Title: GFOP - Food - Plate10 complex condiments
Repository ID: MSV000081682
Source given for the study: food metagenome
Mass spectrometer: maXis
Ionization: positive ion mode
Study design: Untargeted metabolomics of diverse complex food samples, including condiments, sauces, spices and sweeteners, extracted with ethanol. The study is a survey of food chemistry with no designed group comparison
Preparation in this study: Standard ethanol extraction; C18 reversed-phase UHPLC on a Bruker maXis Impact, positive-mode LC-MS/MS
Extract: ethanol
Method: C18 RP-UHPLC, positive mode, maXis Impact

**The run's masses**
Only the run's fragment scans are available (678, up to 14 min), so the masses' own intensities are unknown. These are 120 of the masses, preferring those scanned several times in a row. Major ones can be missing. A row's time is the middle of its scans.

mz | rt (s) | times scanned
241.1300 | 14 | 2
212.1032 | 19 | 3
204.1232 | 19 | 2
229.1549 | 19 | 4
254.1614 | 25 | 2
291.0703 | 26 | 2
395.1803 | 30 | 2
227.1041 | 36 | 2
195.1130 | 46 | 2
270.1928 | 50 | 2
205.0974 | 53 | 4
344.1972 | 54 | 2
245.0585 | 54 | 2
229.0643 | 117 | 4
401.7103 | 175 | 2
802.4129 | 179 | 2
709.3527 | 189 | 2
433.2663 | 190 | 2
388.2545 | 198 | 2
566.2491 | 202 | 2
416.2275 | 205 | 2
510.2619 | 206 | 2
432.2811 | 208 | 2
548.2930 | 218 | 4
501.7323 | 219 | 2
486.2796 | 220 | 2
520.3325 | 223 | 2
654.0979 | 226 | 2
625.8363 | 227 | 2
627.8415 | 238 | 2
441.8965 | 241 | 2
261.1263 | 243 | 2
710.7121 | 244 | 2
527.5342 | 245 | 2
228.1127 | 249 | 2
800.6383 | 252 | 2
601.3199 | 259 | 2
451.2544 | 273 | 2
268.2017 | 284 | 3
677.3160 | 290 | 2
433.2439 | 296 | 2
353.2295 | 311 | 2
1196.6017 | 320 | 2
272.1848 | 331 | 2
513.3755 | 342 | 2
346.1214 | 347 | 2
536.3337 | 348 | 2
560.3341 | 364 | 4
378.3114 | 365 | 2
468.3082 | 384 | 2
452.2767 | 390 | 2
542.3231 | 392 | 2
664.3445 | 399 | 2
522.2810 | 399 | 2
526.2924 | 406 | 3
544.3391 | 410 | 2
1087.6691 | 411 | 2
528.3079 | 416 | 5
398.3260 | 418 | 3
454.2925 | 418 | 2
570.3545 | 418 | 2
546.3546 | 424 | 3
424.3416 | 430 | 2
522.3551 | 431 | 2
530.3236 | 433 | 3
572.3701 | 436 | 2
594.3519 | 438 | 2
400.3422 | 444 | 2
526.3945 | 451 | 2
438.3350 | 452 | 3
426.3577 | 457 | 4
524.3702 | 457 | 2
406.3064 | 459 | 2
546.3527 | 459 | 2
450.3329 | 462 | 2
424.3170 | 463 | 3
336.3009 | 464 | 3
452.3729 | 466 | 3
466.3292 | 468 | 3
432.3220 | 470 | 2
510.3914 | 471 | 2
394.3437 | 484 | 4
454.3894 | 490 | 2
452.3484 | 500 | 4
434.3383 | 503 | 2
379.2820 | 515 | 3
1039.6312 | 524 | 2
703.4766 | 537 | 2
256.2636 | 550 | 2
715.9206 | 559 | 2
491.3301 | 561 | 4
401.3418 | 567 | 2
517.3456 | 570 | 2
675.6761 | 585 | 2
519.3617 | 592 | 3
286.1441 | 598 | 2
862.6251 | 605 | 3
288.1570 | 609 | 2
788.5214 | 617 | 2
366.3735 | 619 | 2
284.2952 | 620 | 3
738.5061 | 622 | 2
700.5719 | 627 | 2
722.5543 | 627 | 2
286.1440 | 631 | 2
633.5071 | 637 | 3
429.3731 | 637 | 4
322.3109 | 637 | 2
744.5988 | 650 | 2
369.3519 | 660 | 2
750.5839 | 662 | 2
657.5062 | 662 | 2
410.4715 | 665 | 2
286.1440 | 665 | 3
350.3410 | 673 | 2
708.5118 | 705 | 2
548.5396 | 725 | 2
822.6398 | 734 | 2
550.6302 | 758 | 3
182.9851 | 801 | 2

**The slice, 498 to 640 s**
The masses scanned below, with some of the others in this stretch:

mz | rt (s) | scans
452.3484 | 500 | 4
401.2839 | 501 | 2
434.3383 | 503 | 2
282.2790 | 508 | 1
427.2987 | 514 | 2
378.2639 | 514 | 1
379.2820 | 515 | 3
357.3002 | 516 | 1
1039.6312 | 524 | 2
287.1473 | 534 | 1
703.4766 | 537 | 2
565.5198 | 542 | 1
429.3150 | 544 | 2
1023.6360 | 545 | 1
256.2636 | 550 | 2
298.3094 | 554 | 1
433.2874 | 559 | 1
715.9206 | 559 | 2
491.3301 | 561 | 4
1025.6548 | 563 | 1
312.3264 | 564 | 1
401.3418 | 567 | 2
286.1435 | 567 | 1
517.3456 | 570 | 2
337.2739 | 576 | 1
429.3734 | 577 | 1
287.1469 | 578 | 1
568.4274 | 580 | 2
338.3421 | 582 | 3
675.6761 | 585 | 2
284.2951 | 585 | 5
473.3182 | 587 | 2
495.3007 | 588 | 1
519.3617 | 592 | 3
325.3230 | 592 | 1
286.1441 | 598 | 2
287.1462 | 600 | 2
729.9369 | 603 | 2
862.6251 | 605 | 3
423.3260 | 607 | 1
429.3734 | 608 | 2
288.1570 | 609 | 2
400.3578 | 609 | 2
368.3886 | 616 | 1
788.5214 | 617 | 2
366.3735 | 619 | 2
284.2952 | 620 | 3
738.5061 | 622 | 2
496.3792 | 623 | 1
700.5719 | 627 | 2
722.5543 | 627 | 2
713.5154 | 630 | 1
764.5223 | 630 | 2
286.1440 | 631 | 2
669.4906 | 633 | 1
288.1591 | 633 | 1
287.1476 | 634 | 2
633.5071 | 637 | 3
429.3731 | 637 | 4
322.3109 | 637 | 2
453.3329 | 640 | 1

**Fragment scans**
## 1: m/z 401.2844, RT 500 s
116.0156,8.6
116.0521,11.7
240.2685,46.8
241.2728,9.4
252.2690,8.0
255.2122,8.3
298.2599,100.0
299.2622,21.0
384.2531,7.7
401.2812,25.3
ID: Likely formula C21H40N2O3S ([M+H]+, ion C21H41N2O3S+). Confidence 0.82.
Peaks:
116.0156: C4H6NOS+
116.0521: C5H10NS+
240.2685: C16H34N+
252.2690: C17H34N+
401.2812: precursor
Chance of each structure for C21H40N2O3S [M+H]+:
CCCCCCCCCCCCCCCC1NC(C(=O)NCC(=O)O)CS1 (in silico): 0.18
other: 0.82

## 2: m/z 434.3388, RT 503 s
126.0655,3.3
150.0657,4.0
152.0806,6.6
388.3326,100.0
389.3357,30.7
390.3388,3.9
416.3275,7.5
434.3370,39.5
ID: Likely formula C25H43N3O3 ([M+H]+, ion C25H44N3O3+). Confidence 0.88.
Peaks:
388.3326: C24H42N3O+ loss of CH2O2
416.3275: C25H42N3O2+ loss of H2O
434.3370: precursor

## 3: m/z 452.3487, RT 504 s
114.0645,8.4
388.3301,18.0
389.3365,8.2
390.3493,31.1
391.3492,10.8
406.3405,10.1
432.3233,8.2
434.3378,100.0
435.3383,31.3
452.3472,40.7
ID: Likely formula C25H45N3O4 ([M+H]+, ion C25H46N3O4+). Confidence 0.76.
Peaks:
390.3493: C24H44N3O+ loss of CH2O3
406.3405: C24H44N3O2+ loss of CH2O2
434.3378: C25H44N3O3+ loss of H2O
452.3472: precursor

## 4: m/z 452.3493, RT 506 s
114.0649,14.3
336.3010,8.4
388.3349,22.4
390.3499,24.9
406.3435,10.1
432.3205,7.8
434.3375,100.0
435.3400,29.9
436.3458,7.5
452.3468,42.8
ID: Likely formula C25H45N3O4 ([M+H]+, ion C25H46N3O4+). Confidence 0.76.
Peaks:
336.3010: C20H38N3O+
390.3499: C24H44N3O+ loss of CH2O3
406.3435: C24H44N3O2+ loss of CH2O2
434.3375: C25H44N3O3+ loss of H2O
452.3468: precursor

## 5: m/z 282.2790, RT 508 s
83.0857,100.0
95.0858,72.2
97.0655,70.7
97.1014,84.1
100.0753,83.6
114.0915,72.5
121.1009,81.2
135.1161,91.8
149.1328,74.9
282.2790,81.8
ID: A weak lead: FA 18:1 amide, C18H35NO, [M+H]+. Confidence 0.51.
Peaks:
83.0857: C6H11+
95.0858: C7H11+
97.0655: C6H9O+
97.1014: C7H13+
100.0753: C5H10NO+
114.0915: C6H12NO+
121.1009: C9H13+
135.1161: C10H15+
149.1328: C11H17+
282.2790: precursor

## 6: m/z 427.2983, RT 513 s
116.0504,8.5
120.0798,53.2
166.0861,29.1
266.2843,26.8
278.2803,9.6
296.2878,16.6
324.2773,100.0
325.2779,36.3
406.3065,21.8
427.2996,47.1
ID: Likely formula C23H42N2O3S ([M+H]+, ion C23H43N2O3S+). Confidence 0.73. Class: Carboxylic acids and derivatives.
Peaks:
116.0504: C8H6N+
120.0798: C8H10N+
166.0861: C9H12NO2+
266.2843: C18H36N+
427.2996: precursor
Chance of each structure for C23H42N2O3S [M+H]+:
CCCCCC=CCC=CCCCCCCCCNC(CS)C(=O)NCC(=O)O (in silico): 0.21
other: 0.79

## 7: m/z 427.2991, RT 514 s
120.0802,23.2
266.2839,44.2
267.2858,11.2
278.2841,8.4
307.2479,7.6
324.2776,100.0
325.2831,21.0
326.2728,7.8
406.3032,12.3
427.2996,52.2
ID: Likely formula C23H42N2O3S ([M+H]+, ion C23H43N2O3S+). Confidence 0.87. Class: Carboxylic acids and derivatives.
Peaks:
120.0802: C8H10N+
266.2839: C18H36N+
278.2841: C19H36N+
427.2996: precursor
Chance of each structure for C23H42N2O3S [M+H]+:
CCCCCCCCC=CCCCCCCCC1NC(C(=O)NCC(=O)O)CS1 (in silico): 0.11
CCCCCC=CCC=CCCCCCCCCNC(CS)C(=O)NCC(=O)O (in silico): 0.05
other: 0.84

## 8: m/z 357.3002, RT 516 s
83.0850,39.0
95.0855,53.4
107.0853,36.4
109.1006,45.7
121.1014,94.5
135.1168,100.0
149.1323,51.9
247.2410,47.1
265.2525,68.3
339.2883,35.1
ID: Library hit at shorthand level: MG 18:1 | C21H40O4 | [M+H]+. (monoacylglycerol).
Peaks:
83.0850: C6H11+
95.0855: C7H11+
107.0853: C8H11+
109.1006: C8H13+
121.1014: C9H13+
135.1168: C10H15+
149.1323: C11H17+
247.2410: C18H31+
265.2525: C18H33O+ loss of C3H8O3
339.2883: C21H39O3+ loss of H2O

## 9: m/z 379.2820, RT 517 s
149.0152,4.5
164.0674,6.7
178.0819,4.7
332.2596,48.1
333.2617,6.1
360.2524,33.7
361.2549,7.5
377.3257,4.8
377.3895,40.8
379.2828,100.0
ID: Elutes with scan 8, and together they fit one molecule, C21H40O4, as [M+H]+ there and [M+Na]+ here. That would make the ion C21H40NaO4+.

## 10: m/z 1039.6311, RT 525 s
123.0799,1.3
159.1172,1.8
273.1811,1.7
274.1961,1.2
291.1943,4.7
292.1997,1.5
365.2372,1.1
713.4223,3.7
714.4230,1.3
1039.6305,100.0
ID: Fragments with one fitting formula: 159.1172 C12H15+.

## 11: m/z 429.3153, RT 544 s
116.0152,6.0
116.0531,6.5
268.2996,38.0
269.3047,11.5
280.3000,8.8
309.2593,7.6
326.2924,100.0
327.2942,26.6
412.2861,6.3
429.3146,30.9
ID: Likely formula C23H44N2O3S ([M+H]+, ion C23H45N2O3S+). Confidence 0.76.
Peaks:
116.0531: C5H10NS+
268.2996: C18H38N+
280.3000: C19H38N+
309.2593: C20H37S+
412.2861: C23H42NO3S+ loss of NH3
429.3146: precursor
Chance of each structure for C23H44N2O3S [M+H]+:
CCCCCCCCCCCCCCCCCC1NC(C(=O)NCC(=O)O)CS1 (in silico): 0.10
CCCCCCCCC=CCCCCCCCCNC(CS)C(=O)NCC(=O)O (in silico): 0.07
other: 0.83

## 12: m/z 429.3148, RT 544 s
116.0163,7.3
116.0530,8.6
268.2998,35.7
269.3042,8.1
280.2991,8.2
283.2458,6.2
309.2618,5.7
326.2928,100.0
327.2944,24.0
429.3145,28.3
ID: Likely formula C23H44N2O3S ([M+H]+, ion C23H45N2O3S+). Confidence 0.76. Class: Carboxylic acids and derivatives.
Peaks:
116.0163: C4H6NOS+
116.0530: C5H10NS+
268.2998: C18H38N+
280.2991: C19H38N+
283.2458: C18H35S+
309.2618: C20H37S+
429.3145: precursor
Chance of each structure for C23H44N2O3S [M+H]+:
CCCCCCCCCCCCCCCCCC1NC(C(=O)NCC(=O)O)CS1 (in silico): 0.10
CCCCCCCCC=CCCCCCCCCNC(CS)C(=O)NCC(=O)O (in silico): 0.07
other: 0.83

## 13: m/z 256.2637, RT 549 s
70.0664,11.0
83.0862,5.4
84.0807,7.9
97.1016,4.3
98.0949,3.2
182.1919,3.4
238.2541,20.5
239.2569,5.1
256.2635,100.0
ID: Likely formula C16H33NO ([M+H]+, ion C16H34NO+). Confidence 0.97.
Peaks:
83.0862: C6H11+
84.0807: C5H10N+
97.1016: C7H13+
238.2541: C16H32N+ loss of H2O
256.2635: precursor

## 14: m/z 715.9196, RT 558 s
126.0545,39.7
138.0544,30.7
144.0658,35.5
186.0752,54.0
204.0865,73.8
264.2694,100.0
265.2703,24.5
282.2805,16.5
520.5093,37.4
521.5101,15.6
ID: Fragments with one fitting formula: 144.0658 C6H10NO3+.

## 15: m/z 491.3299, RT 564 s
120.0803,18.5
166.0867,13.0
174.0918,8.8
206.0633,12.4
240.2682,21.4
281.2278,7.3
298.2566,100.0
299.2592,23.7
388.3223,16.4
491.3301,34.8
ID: Likely formula C28H46N2O3S ([M+H]+, ion C28H47N2O3S+). Confidence 0.99. Class: Carboxylic acids and derivatives.
Peaks:
120.0803: C8H10N+
166.0867: C9H12NO2+
174.0918: C11H12NO+
206.0633: C11H12NOS+
240.2682: C16H34N+
281.2278: C21H29+
298.2566: C18H36NS+
491.3301: precursor
Chance of each structure for C28H46N2O3S [M+H]+:
CCCCCCCCCCCCCCCC1NC(C(=O)NC(Cc2ccccc2)C(=O)O)CS1 (in silico): 0.19
other: 0.81

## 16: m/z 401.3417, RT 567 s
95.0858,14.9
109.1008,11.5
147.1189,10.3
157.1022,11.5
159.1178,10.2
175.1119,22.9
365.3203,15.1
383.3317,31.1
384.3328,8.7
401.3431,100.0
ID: Composition C27H45O2+; not identified further. Confidence 1.00. Class: Steroids and steroid derivatives.
Peaks:
95.0858: C7H11+
109.1008: C8H13+
157.1022: C12H13+
175.1119: C12H15O+
365.3203: C27H41+ loss of 2 H2O
383.3317: C27H43O+ loss of H2O
401.3431: precursor

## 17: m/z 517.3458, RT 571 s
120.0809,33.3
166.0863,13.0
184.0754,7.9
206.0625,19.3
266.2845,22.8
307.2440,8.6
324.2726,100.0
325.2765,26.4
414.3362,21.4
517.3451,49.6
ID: Likely formula C30H48N2O3S ([M+H]+, ion C30H49N2O3S+). Confidence 0.94. Class: Carboxylic acids and derivatives.
Peaks:
120.0809: C8H10N+
166.0863: C9H12NO2+
184.0754: C12H10NO+
206.0625: C11H12NOS+
266.2845: C18H36N+
307.2440: C20H35S+
324.2726: C20H38NS+
414.3362: C27H44NO2+
517.3451: precursor
Chance of each structure for C30H48N2O3S [M+H]+:
CCCCCC=CCC=CCCCCCCCCNC(CS)C(=O)NC(Cc1ccccc1)C(=O)O (in silico): 0.16
O=C(O)C(Cc1ccccc1)NC(=O)C1CSC2(CCCCCCCCCCCCCCCCC2)N1 (in silico): 0.05
other: 0.79

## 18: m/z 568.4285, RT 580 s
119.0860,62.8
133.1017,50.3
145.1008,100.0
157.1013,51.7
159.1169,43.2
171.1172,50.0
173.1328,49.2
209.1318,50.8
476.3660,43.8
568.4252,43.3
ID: Fragments with one fitting formula: 173.1328 C13H17+, 171.1172 C13H15+, 159.1169 C12H15+, 157.1013 C12H13+, 145.1008 C11H13+, 133.1017 C10H13+, 119.0860 C9H11+.

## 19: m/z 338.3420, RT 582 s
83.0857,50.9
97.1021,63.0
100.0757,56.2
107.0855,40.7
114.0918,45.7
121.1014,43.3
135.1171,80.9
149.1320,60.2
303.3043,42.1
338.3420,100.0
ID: Lipid FA 22:1 amide (C22H43NO, [M+H]+), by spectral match. Class: fatty acid amide.
Peaks:
83.0857: C6H11+
97.1021: C7H13+
100.0757: C5H10NO+
107.0855: C8H11+
114.0918: C6H12NO+
121.1014: C9H13+
135.1171: C10H15+
149.1320: C11H17+
303.3043: C22H39+ loss of H2O + NH3
338.3420: precursor

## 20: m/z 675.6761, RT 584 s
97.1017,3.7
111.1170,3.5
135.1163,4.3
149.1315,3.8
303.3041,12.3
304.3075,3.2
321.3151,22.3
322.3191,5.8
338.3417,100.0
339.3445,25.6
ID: Elutes with scan 19, and the two masses fit one molecule, C22H43NO, as [M+H]+ there and [2M+H]+ here. So this ion is probably C44H87N2O2+.
Peaks:
135.1163: C10H15+
303.3041: C22H39+
321.3151: C22H41O+
338.3417: C22H44NO+

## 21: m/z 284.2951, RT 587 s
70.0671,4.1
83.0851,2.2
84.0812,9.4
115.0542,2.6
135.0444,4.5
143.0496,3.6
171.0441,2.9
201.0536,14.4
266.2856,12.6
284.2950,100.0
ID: Likely formula C18H37NO ([M+H]+, ion C18H38NO+).

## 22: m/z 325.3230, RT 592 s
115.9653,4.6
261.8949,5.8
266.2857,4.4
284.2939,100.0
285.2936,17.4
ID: Ranked ion formulas (unconfirmed): C20H41N2O+, score 0.10.

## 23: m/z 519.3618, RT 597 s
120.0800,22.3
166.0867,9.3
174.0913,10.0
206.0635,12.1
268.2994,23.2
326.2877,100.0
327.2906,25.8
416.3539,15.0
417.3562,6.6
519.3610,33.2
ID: Likely formula C30H50N2O3S ([M+H]+, ion C30H51N2O3S+). Confidence 0.99. Class: Carboxylic acids and derivatives.
Peaks:
120.0800: C8H10N+
166.0867: C9H12NO2+
174.0913: C11H12NO+
206.0635: C11H12NOS+
268.2994: C18H38N+
326.2877: C20H40NS+
519.3610: precursor
Chance of each structure for C30H50N2O3S [M+H]+:
CCCCCCCCC=CCCCCCCCCNC(CS)C(=O)NC(Cc1ccccc1)C(=O)O (in silico): 0.13
CCCCCCCCCCCCCCCCCC1NC(C(=O)NC(Cc2ccccc2)C(=O)O)CS1 (in silico): 0.07
other: 0.80

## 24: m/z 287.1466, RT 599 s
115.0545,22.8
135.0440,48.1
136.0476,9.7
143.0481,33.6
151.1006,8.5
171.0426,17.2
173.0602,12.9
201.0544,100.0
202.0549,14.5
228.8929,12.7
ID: Composition C17H20NO3+; not identified further. Confidence 0.94. Class: Benzodioxoles. What was isolated is the M+1 isotope of that ion.

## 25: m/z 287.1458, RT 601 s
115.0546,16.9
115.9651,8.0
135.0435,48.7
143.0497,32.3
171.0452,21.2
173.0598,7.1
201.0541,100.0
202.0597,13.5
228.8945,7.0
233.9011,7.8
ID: Ion formula probably C17H20NO3+. What was isolated is the M+1 isotope of that ion. Confidence 0.66.

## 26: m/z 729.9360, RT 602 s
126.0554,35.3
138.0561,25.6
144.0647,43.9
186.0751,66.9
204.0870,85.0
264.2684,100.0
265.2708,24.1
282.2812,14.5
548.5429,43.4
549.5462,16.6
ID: Fragments with one fitting formula: 144.0647 C6H10NO3+, 126.0554 C6H8NO2+.

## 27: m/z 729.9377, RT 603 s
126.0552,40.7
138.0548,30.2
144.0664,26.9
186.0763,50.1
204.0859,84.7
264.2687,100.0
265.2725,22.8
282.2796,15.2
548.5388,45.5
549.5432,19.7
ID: Fragments with one fitting formula: 144.0664 C6H10NO3+, 126.0552 C6H8NO2+.

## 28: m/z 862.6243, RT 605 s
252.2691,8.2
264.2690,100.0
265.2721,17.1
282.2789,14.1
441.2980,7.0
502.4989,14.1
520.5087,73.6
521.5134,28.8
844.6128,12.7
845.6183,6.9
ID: C46H87NO13, seen as [M+H]+: Hex2Cer 18:1;O2/16:0. Belongs to dihexosylceramide.
Peaks:
252.2691: C17H34N+
264.2690: C18H34N+
282.2789: C18H36NO+
502.4989: C34H64NO+
520.5087: C34H66NO2+
844.6128: C46H86NO12+ loss of H2O

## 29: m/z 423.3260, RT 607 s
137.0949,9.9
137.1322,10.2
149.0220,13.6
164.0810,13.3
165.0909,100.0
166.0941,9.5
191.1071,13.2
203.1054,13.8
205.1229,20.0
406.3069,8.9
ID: Fragments with one fitting formula: 137.1322 C10H17+.

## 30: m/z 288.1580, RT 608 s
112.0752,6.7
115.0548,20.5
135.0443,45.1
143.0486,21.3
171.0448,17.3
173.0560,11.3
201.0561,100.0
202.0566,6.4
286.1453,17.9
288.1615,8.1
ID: Ion formula probably C17H22NO3+.

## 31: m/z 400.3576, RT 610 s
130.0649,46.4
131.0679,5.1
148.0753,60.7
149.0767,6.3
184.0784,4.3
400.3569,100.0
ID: Ranked ion formulas (unconfirmed): C27H46NO+, score 0.83. The first would be C27H45NO as [M+H]+. If C27H46NO+: fragment formulas: 148.0753 C9H10NO+, 130.0649 C9H8N+.

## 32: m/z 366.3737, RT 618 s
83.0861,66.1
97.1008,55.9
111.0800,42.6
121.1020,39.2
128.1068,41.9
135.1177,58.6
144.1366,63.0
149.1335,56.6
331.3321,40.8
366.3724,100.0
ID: Composition C24H48NO+; not identified further. Confidence 0.95.
Peaks:
83.0861: C6H11+
97.1008: C7H13+
111.0800: C7H11O+
121.1020: C9H13+
128.1068: C7H14NO+
135.1177: C10H15+
366.3724: precursor

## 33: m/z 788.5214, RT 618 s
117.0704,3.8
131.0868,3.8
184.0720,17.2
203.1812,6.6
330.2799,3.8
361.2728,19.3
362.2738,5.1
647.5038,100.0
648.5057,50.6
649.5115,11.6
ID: Composition C45H75NO8P+; not identified further. Confidence 1.00.
Peaks:
361.2728: C23H37O3+
647.5038: C43H67O4+

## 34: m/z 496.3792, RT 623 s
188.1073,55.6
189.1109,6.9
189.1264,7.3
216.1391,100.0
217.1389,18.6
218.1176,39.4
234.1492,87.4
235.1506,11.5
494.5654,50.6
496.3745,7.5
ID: Ion formula probably C32H50NO3+. This scan alone may not settle the call. Confidence 0.69.
Peaks:
188.1073: C12H14NO+
189.1264: C13H17O+
216.1391: C14H18NO+
218.1176: C13H16NO2+
234.1492: C14H20NO2+
496.3745: precursor

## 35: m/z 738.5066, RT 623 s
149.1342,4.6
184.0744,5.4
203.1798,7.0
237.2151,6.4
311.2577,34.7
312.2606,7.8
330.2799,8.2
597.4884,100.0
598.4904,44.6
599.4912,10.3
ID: Composition C41H73NO8P+; not identified further. Confidence 1.00. Class: Glycerophospholipids.
Peaks:
203.1798: C15H23+
311.2577: C19H35O3+
330.2799: C22H36NO+
597.4884: C39H65O4+

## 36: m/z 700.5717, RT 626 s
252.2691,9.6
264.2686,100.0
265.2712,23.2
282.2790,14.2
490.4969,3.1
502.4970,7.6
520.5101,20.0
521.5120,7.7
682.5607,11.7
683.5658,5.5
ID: Fragments are those of a hexosylceramide. Mass fits HexCer 18:1;O2/16:0, C40H77NO8, as [M+H]+.
Peaks:
252.2691: C17H34N+
264.2686: C18H34N+
282.2790: C18H36NO+
502.4970: C34H64NO+
520.5101: C34H66NO2+
682.5607: C40H76NO7+ loss of H2O

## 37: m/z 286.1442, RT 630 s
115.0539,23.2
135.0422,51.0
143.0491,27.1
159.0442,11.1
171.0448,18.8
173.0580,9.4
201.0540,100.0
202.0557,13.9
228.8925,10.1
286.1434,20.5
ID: Composition C17H20NO3+; not identified further. Confidence 0.91. Class: Benzodioxoles. This scan alone may not settle the call.
Peaks:
115.0539: C9H7+
143.0491: C10H7O+
159.0442: C10H7O2+
171.0448: C11H7O2+
201.0540: C12H9O3+ loss of C5H11N
286.1434: precursor

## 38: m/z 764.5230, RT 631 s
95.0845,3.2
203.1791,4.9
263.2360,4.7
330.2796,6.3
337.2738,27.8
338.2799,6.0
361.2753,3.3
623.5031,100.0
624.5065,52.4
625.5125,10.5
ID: phosphatidylethanolamine; PE 38:6; C43H74NO8P; [M+H]+.
Peaks:
203.1791: C15H23+
263.2360: C18H31O+
330.2796: C22H36NO+
337.2738: C21H37O3+
623.5031: C41H67O4+

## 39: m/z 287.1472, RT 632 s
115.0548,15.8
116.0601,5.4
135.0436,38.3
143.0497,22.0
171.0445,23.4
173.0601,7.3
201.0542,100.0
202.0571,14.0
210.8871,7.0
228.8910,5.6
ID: Composition C17H20NO3+; not identified further. Confidence 0.93. Class: Benzodioxoles. What was isolated is the M+1 isotope of that ion.

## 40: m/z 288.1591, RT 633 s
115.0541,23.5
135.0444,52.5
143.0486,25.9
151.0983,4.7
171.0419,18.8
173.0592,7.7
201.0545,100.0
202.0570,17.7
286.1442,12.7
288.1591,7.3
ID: Composition C17H22NO3+; not identified further. Confidence 1.00. Class: Benzodioxoles.
Peaks:
115.0541: C9H7+
135.0444: C8H7O2+
143.0486: C10H7O+
173.0592: C11H9O2+
201.0545: C12H9O3+ loss of C5H13N
288.1591: precursor

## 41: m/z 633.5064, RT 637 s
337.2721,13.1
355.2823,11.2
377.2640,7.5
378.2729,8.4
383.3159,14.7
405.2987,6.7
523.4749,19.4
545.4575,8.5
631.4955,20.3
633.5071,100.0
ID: Ion formula probably C37H70NaO6+. Confidence 0.77.
Peaks:
377.2640: C21H38NaO4+
383.3159: C23H43O4+
405.2987: C23H42NaO4+
523.4749: C33H63O4+
545.4575: C35H61O4+
633.5071: precursor

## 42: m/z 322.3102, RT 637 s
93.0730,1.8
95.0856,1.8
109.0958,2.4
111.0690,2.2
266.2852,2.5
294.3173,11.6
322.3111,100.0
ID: Ion formula probably C21H40NO+.

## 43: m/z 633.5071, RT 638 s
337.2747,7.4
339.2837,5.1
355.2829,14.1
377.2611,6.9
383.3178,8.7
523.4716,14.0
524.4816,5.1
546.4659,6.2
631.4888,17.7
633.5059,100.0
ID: Ion formula probably C37H70NaO6+. Confidence 0.77.
Peaks:
337.2747: C21H37O3+
546.4659: C35H62O4+•
633.5059: precursor

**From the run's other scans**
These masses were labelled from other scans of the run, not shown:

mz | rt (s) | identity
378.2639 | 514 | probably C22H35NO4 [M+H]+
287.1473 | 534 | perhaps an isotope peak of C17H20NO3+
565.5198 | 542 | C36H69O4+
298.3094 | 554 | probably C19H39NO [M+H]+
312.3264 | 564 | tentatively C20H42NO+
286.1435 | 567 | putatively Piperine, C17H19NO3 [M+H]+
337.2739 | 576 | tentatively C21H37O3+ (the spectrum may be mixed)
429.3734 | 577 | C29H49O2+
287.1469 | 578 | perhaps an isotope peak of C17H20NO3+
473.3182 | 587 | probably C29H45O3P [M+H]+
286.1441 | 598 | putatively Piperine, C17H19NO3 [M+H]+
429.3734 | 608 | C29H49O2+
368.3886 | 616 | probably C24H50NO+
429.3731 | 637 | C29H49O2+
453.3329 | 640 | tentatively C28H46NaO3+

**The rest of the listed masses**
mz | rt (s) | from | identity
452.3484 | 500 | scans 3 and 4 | probably C25H45N3O4 [M+H]+
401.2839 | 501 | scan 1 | probably C21H40N2O3S [M+H]+
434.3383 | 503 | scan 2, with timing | probably [M+H-H2O]+ of the molecule that gives 452.3484 (C25H45N3O4)
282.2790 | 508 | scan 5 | tentatively FA 18:1 amide, C18H35NO [M+H]+, usually a lab contaminant
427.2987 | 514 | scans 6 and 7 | probably C23H42N2O3S [M+H]+
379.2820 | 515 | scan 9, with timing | probably [M+Na]+ of the molecule that gives 357.3002 (putatively MG 18:1)
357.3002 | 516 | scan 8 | putatively MG 18:1, C21H40O4 [M+H]+
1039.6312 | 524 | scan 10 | unknown
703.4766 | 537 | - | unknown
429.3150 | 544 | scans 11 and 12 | probably C23H44N2O3S [M+H]+
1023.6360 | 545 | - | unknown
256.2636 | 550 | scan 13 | probably C16H33NO [M+H]+
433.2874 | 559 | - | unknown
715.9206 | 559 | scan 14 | unknown
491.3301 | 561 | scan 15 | probably C28H46N2O3S [M+H]+
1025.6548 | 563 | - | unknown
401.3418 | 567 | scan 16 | C27H45O2+
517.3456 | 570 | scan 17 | probably C30H48N2O3S [M+H]+
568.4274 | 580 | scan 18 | unknown
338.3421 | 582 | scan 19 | putatively FA 22:1 amide, C22H43NO [M+H]+, usually a lab contaminant
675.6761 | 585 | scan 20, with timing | probably [2M+H]+ of the molecule that gives 338.3421 (putatively FA 22:1 amide), usually a lab contaminant
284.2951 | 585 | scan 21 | probably C18H37NO [M+H]+
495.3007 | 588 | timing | probably [M+Na]+ of the molecule that gives 473.3182 (C29H45O3P)
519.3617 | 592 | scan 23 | probably C30H50N2O3S [M+H]+
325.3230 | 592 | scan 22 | unknown
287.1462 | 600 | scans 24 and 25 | perhaps an isotope peak of C17H20NO3+
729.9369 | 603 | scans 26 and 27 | unknown
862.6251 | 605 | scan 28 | putatively Hex2Cer 18:1;O2/16:0, C46H87NO13 [M+H]+
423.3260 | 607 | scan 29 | unknown
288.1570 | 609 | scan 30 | tentatively C17H22NO3+
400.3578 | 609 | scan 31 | unknown
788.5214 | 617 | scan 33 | C45H75NO8P+
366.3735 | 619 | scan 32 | C24H48NO+
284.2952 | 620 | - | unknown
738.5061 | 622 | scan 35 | C41H73NO8P+
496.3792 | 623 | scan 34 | tentatively C32H50NO3+
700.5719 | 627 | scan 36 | HexCer 18:1;O2/16:0, C40H77NO8 [M+H]+
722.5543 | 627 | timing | probably [M+Na]+ of the molecule that gives 700.5719 (HexCer 18:1;O2/16:0)
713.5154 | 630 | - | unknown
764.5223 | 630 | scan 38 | PE 38:6, C43H74NO8P [M+H]+
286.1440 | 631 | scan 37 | probably C17H20NO3+
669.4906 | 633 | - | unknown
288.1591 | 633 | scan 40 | C17H22NO3+
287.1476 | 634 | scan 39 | perhaps an isotope peak of C17H20NO3+
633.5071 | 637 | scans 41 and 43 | tentatively C37H70NaO6+
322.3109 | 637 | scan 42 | tentatively C21H40NO+

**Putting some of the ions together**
- At 500 s, 2 masses probably come from one molecule, C25H45N3O4: 452.3484 [M+H]+ and 434.3383 [M+H-H2O]+.
- At 516 s, 2 masses probably come from one molecule, putatively MG 18:1 (C21H40O4): 357.3002 [M+H]+ and 379.2820 [M+Na]+.
- At 582 s, 2 masses probably come from one molecule, putatively FA 22:1 amide (C22H43NO), usually a lab contaminant: 338.3421 [M+H]+ and 675.6761 [2M+H]+.
- At 587 s, 2 masses probably come from one molecule, C29H45O3P: 473.3182 [M+H]+ and 495.3007 [M+Na]+.
- At 627 s, 2 masses probably come from one molecule, HexCer 18:1;O2/16:0 (C40H77NO8): 700.5719 [M+H]+ and 722.5543 [M+Na]+.